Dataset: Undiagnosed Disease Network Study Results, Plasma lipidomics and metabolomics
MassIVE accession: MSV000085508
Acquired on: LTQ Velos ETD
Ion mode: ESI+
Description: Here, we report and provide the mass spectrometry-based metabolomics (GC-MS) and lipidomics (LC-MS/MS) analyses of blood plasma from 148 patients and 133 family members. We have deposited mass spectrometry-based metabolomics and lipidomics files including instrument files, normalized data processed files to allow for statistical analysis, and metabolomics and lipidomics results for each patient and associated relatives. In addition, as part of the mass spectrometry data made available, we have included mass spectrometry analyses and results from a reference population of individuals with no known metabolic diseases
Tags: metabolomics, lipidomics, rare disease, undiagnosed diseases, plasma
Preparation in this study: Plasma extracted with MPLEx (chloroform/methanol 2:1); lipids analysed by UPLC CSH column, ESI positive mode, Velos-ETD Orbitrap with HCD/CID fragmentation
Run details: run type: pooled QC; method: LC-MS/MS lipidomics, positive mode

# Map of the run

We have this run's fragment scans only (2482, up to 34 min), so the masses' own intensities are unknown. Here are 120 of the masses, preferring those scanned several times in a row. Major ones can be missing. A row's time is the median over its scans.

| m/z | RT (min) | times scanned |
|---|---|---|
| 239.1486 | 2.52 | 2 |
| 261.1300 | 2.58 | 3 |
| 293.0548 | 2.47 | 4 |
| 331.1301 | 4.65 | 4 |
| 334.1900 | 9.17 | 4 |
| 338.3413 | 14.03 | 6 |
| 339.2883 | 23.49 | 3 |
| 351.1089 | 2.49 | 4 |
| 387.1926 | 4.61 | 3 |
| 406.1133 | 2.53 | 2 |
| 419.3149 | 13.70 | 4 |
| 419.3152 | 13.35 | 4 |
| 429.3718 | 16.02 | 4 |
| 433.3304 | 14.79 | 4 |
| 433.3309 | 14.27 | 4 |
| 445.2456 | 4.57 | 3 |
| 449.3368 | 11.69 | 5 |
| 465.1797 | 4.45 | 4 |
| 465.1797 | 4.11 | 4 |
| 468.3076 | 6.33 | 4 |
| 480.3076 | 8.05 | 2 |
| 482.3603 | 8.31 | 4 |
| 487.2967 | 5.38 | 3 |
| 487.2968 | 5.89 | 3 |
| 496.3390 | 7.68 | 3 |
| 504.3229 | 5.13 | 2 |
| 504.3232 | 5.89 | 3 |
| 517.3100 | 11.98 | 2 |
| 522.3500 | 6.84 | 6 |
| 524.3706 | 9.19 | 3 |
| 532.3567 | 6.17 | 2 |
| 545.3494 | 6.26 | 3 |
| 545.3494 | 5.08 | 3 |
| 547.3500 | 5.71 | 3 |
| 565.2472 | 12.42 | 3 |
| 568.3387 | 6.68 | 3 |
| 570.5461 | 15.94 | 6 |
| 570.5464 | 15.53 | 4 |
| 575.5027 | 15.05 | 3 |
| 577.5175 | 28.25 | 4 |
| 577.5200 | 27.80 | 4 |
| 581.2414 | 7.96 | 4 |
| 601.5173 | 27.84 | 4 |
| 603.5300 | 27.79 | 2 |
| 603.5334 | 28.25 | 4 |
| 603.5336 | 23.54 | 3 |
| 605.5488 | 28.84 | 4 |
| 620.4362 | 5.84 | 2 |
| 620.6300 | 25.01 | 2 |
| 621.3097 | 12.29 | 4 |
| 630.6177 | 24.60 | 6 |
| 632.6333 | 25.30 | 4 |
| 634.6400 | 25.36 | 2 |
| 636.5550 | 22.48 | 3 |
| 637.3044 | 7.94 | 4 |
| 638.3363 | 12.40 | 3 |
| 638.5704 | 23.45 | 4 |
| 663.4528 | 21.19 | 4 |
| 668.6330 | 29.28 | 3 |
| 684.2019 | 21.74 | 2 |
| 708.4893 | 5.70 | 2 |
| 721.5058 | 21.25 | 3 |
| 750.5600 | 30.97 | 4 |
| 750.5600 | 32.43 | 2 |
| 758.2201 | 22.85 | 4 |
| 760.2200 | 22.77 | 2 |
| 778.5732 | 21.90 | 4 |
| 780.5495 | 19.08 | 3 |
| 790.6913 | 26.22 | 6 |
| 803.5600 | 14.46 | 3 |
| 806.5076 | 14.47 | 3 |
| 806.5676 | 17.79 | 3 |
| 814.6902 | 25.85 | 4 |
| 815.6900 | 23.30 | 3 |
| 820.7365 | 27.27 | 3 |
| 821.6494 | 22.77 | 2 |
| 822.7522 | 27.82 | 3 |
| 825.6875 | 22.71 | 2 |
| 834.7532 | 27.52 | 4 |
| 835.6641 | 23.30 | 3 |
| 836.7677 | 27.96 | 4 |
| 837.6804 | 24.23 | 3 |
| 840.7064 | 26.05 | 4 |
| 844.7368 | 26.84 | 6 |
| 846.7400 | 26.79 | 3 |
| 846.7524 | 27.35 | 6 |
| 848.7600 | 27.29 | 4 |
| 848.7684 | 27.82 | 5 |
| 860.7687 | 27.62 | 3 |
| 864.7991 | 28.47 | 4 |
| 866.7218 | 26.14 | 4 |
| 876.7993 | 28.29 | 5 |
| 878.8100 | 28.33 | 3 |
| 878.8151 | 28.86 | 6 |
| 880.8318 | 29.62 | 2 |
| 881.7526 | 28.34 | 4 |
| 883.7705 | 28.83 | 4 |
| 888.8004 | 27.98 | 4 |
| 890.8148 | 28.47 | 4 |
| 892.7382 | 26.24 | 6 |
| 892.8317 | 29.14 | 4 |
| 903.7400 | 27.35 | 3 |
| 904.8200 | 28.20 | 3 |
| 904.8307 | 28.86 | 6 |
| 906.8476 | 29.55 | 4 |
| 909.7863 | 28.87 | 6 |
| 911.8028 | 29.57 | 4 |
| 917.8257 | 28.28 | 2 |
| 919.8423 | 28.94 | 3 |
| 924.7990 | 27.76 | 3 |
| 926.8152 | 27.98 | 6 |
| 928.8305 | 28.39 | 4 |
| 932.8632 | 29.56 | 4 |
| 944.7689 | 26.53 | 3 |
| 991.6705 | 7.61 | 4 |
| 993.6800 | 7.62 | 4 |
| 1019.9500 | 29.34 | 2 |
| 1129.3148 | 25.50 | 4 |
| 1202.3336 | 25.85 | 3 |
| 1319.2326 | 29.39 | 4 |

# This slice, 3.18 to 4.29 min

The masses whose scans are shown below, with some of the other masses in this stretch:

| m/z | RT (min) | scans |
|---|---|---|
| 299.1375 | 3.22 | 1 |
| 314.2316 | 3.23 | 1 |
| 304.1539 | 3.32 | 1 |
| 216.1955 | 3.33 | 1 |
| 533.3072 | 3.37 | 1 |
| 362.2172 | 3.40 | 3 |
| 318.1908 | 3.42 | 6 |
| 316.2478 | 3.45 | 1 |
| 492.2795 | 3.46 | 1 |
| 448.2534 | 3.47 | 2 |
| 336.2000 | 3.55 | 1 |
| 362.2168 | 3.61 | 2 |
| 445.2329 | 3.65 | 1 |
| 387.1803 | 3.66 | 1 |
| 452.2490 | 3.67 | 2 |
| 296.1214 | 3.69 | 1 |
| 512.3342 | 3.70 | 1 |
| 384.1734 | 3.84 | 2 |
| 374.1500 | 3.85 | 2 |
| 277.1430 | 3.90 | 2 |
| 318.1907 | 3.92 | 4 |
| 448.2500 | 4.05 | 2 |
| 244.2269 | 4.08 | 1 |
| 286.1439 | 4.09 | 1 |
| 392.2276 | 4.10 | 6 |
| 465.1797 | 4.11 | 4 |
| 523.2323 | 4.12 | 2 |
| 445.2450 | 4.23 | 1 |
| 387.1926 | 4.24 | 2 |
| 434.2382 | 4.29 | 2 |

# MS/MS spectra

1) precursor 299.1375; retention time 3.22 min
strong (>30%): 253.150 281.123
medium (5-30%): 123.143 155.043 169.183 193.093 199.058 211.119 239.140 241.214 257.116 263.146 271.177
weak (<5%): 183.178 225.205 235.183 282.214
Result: Ion formula probably C17H19N2O3+. A better scan would help confirm this.

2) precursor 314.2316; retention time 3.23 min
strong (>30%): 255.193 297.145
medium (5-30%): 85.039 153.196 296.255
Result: Ion formula probably C17H32NO4+. A better scan would help confirm this.

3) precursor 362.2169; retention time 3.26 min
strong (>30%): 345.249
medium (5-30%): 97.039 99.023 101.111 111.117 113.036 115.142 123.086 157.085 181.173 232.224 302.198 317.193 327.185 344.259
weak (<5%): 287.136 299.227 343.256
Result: Ion formula C17H32NO7+; adduct and structure open. A better scan would help confirm this. Some main peaks are unassigned, so the spectrum may be mixed.

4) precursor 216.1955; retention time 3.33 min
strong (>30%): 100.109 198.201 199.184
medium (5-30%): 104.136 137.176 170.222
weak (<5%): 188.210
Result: Ion formula probably C12H26NO2+. Some main peaks are unassigned, so the spectrum may be mixed.

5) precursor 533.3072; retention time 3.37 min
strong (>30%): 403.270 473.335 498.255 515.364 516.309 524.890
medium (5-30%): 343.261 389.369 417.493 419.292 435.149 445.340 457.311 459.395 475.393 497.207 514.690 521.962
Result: Ion formula probably C28H46NaO8+.

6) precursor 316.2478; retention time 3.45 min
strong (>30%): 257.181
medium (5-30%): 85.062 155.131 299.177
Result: Ion formula C17H34NO4+; adduct and structure open. A better scan would help confirm this. Some main peaks are unassigned, so the spectrum may be mixed.

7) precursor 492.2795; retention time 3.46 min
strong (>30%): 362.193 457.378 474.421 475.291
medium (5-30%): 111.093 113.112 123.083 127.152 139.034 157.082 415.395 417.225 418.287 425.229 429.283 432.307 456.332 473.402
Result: Ion formula C23H42NO10+; adduct and structure open. A better scan would help confirm this. Some main peaks are unassigned, so the spectrum may be mixed.

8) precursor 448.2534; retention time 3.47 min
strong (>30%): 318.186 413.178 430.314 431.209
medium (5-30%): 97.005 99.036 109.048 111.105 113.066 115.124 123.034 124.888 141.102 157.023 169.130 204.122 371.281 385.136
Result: Small ions: 141.102 C7H13N2O+. Formula: undetermined. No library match.

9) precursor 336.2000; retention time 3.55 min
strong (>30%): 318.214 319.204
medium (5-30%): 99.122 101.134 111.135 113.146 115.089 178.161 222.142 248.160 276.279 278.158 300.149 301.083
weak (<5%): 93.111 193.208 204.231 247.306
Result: Ion formula probably C15H30NO7+. A better scan would help confirm this.

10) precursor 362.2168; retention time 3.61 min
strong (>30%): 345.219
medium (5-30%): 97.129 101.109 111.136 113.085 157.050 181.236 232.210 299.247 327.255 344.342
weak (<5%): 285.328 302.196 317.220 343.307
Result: Ion formula C17H32NO7+; adduct and structure open. A better scan would help confirm this. Some main peaks are unassigned, so the spectrum may be mixed.

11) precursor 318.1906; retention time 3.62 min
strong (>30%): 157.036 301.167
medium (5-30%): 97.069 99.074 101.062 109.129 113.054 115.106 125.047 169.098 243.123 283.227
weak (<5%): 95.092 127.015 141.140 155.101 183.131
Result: Ion formula probably C15H28NO6+. A better scan would help confirm this.

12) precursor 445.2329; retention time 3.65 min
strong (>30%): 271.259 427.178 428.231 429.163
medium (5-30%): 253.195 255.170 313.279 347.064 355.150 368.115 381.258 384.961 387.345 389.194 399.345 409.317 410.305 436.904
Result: Ion formula probably C24H33N2O6+. A better scan would help confirm this. Some main peaks are unassigned, so the spectrum may be mixed.

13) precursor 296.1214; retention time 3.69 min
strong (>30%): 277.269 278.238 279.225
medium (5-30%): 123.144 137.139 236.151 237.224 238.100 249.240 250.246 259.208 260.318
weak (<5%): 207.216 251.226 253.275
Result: Ion formula probably C17H18N3S+.

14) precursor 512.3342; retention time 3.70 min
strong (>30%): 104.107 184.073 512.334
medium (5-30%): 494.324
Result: Tentatively the lipid LPC 16:0;O (C24H50NO8P, [M+H]+). (p = 0.99).
Peaks: 104.107 = C5H14NO+ | 184.073 = C5H15NO4P+ | 494.324 = C24H49NO7P+ (loss of H2O) | 512.334 = precursor

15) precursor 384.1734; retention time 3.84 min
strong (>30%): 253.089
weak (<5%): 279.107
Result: Ion formula probably C19H20F2N7+. (p = 0.51).
Peaks: 253.089 = C14H10FN4+

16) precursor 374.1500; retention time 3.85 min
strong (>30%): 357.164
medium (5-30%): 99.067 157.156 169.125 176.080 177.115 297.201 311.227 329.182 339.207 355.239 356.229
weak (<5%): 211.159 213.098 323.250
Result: Ion formula probably C19H21FN3O4+. A better scan would help confirm this.

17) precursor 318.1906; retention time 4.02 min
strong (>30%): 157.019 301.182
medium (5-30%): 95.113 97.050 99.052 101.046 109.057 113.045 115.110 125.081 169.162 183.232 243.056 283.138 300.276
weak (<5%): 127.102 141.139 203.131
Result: Ion formula probably C15H28NO6+. A better scan would help confirm this. Some main peaks are unassigned, so the spectrum may be mixed.

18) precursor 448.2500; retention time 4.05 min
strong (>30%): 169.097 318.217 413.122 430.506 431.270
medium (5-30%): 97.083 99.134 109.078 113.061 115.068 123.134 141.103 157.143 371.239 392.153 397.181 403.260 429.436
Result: Small ions: 169.097 C8H13N2O2+, 141.103 C7H13N2O+. Formula: undetermined. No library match.

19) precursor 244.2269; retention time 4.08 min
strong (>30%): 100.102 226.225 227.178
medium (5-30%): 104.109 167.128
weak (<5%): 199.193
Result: Ion formula probably C14H30NO2+.

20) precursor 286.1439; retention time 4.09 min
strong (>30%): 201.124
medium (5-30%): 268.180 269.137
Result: Ion formula probably C17H20NO3+. A better scan would help confirm this. Some main peaks are unassigned, so the spectrum may be mixed.

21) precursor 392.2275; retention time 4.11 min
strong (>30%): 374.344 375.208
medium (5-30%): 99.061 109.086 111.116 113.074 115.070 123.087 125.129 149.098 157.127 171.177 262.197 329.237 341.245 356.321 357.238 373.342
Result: Ion formula probably C18H34NO8+. A better scan would help confirm this. Some main peaks are unassigned, so the spectrum may be mixed.

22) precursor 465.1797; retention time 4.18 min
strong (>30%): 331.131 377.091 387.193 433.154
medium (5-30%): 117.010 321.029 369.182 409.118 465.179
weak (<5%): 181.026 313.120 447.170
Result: Mass differences fit CH4O to 433.154, C4H8 to 409.118. Ranked ion formulas (unconfirmed): C20H35O8P2+, score 0.77. If right, neutral C20H34O8P2, [M+H]+. Assuming C20H35O8P2+: assigned product ions: 447.170 C20H33O7P2+, 433.154 C19H31O7P2+, 409.118 C16H27O8P2+, 377.091 C15H23O7P2+, 369.182 C19H30O5P+, 321.029 C11H15O7P2+, 313.120 C15H22O5P+, 181.026 C5H10O5P+. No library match.

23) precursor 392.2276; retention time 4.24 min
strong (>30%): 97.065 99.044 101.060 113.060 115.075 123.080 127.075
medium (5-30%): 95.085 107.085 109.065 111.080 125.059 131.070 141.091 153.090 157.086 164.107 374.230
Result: Ion formula probably C18H34NO8+. (p = 0.64).
Peaks: 95.085 = C7H11+ | 97.065 = C6H9O+ | 99.044 = C5H7O2+ | 101.060 = C5H9O2+ | 107.085 = C8H11+ | 109.065 = C7H9O+ | 111.080 = C7H11O+ | 113.060 = C6H9O2+ | 115.075 = C6H11O2+ | 123.080 = C8H11O+ | 125.059 = C7H9O2+ | 127.075 = C7H11O2+ | 131.070 = C6H11O3+ | 141.091 = C8H13O2+ | 153.090 = C9H13O2+ | 157.086 = C8H13O3+ | 164.107 = C10H14NO+

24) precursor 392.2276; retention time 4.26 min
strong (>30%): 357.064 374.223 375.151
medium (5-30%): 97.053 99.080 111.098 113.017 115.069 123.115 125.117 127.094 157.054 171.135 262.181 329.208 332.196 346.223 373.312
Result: Ion formula probably C18H34NO8+. A better scan would help confirm this.

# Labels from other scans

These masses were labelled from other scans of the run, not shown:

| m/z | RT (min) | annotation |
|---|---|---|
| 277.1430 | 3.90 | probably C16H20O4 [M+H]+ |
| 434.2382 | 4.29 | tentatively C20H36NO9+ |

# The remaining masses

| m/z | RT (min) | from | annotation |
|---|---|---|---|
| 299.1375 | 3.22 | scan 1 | tentatively C17H19N2O3+ |
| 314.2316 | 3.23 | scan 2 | tentatively C17H32NO4+ |
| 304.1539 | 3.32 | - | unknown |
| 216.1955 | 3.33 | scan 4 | tentatively C12H26NO2+ (the spectrum may be mixed) |
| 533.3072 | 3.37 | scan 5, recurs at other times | tentatively C28H46NaO8+ (perhaps background, or a peak's tail) |
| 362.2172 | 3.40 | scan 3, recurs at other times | probably C17H32NO7+ (the spectrum may be mixed) (perhaps background, or a peak's tail) |
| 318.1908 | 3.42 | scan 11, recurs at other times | tentatively C15H28NO6+ (perhaps background, or a peak's tail) |
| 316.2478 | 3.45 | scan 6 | probably C17H34NO4+ (the spectrum may be mixed) |
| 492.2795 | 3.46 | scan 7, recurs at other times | probably C23H42NO10+ (the spectrum may be mixed) (perhaps background, or a peak's tail) |
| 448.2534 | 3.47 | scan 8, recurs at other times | unknown (perhaps background, or a peak's tail) |
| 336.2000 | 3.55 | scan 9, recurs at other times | tentatively C15H30NO7+ (perhaps background, or a peak's tail) |
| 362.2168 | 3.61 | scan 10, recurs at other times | probably C17H32NO7+ (the spectrum may be mixed) (perhaps background, or a peak's tail) |
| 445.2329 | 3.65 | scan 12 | tentatively C24H33N2O6+ (the spectrum may be mixed) |
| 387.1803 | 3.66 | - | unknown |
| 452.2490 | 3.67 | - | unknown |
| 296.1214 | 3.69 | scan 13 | tentatively C17H18N3S+ |
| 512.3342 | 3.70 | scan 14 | tentatively LPC 16:0;O, C24H50NO8P [M+H]+ |
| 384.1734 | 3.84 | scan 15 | tentatively C19H20F2N7+ |
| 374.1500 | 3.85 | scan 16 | tentatively C19H21FN3O4+ |
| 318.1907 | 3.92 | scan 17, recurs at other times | tentatively C15H28NO6+ (the spectrum may be mixed) (perhaps background, or a peak's tail) |
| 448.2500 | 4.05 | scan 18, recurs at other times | unknown (perhaps background, or a peak's tail) |
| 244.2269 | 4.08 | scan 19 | tentatively C14H30NO2+ |
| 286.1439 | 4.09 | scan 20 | tentatively C17H20NO3+ (the spectrum may be mixed) |
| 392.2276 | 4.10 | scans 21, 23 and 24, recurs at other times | tentatively C18H34NO8+ (the spectrum may be mixed) (perhaps background, or a peak's tail) |
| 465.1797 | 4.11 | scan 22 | unknown |
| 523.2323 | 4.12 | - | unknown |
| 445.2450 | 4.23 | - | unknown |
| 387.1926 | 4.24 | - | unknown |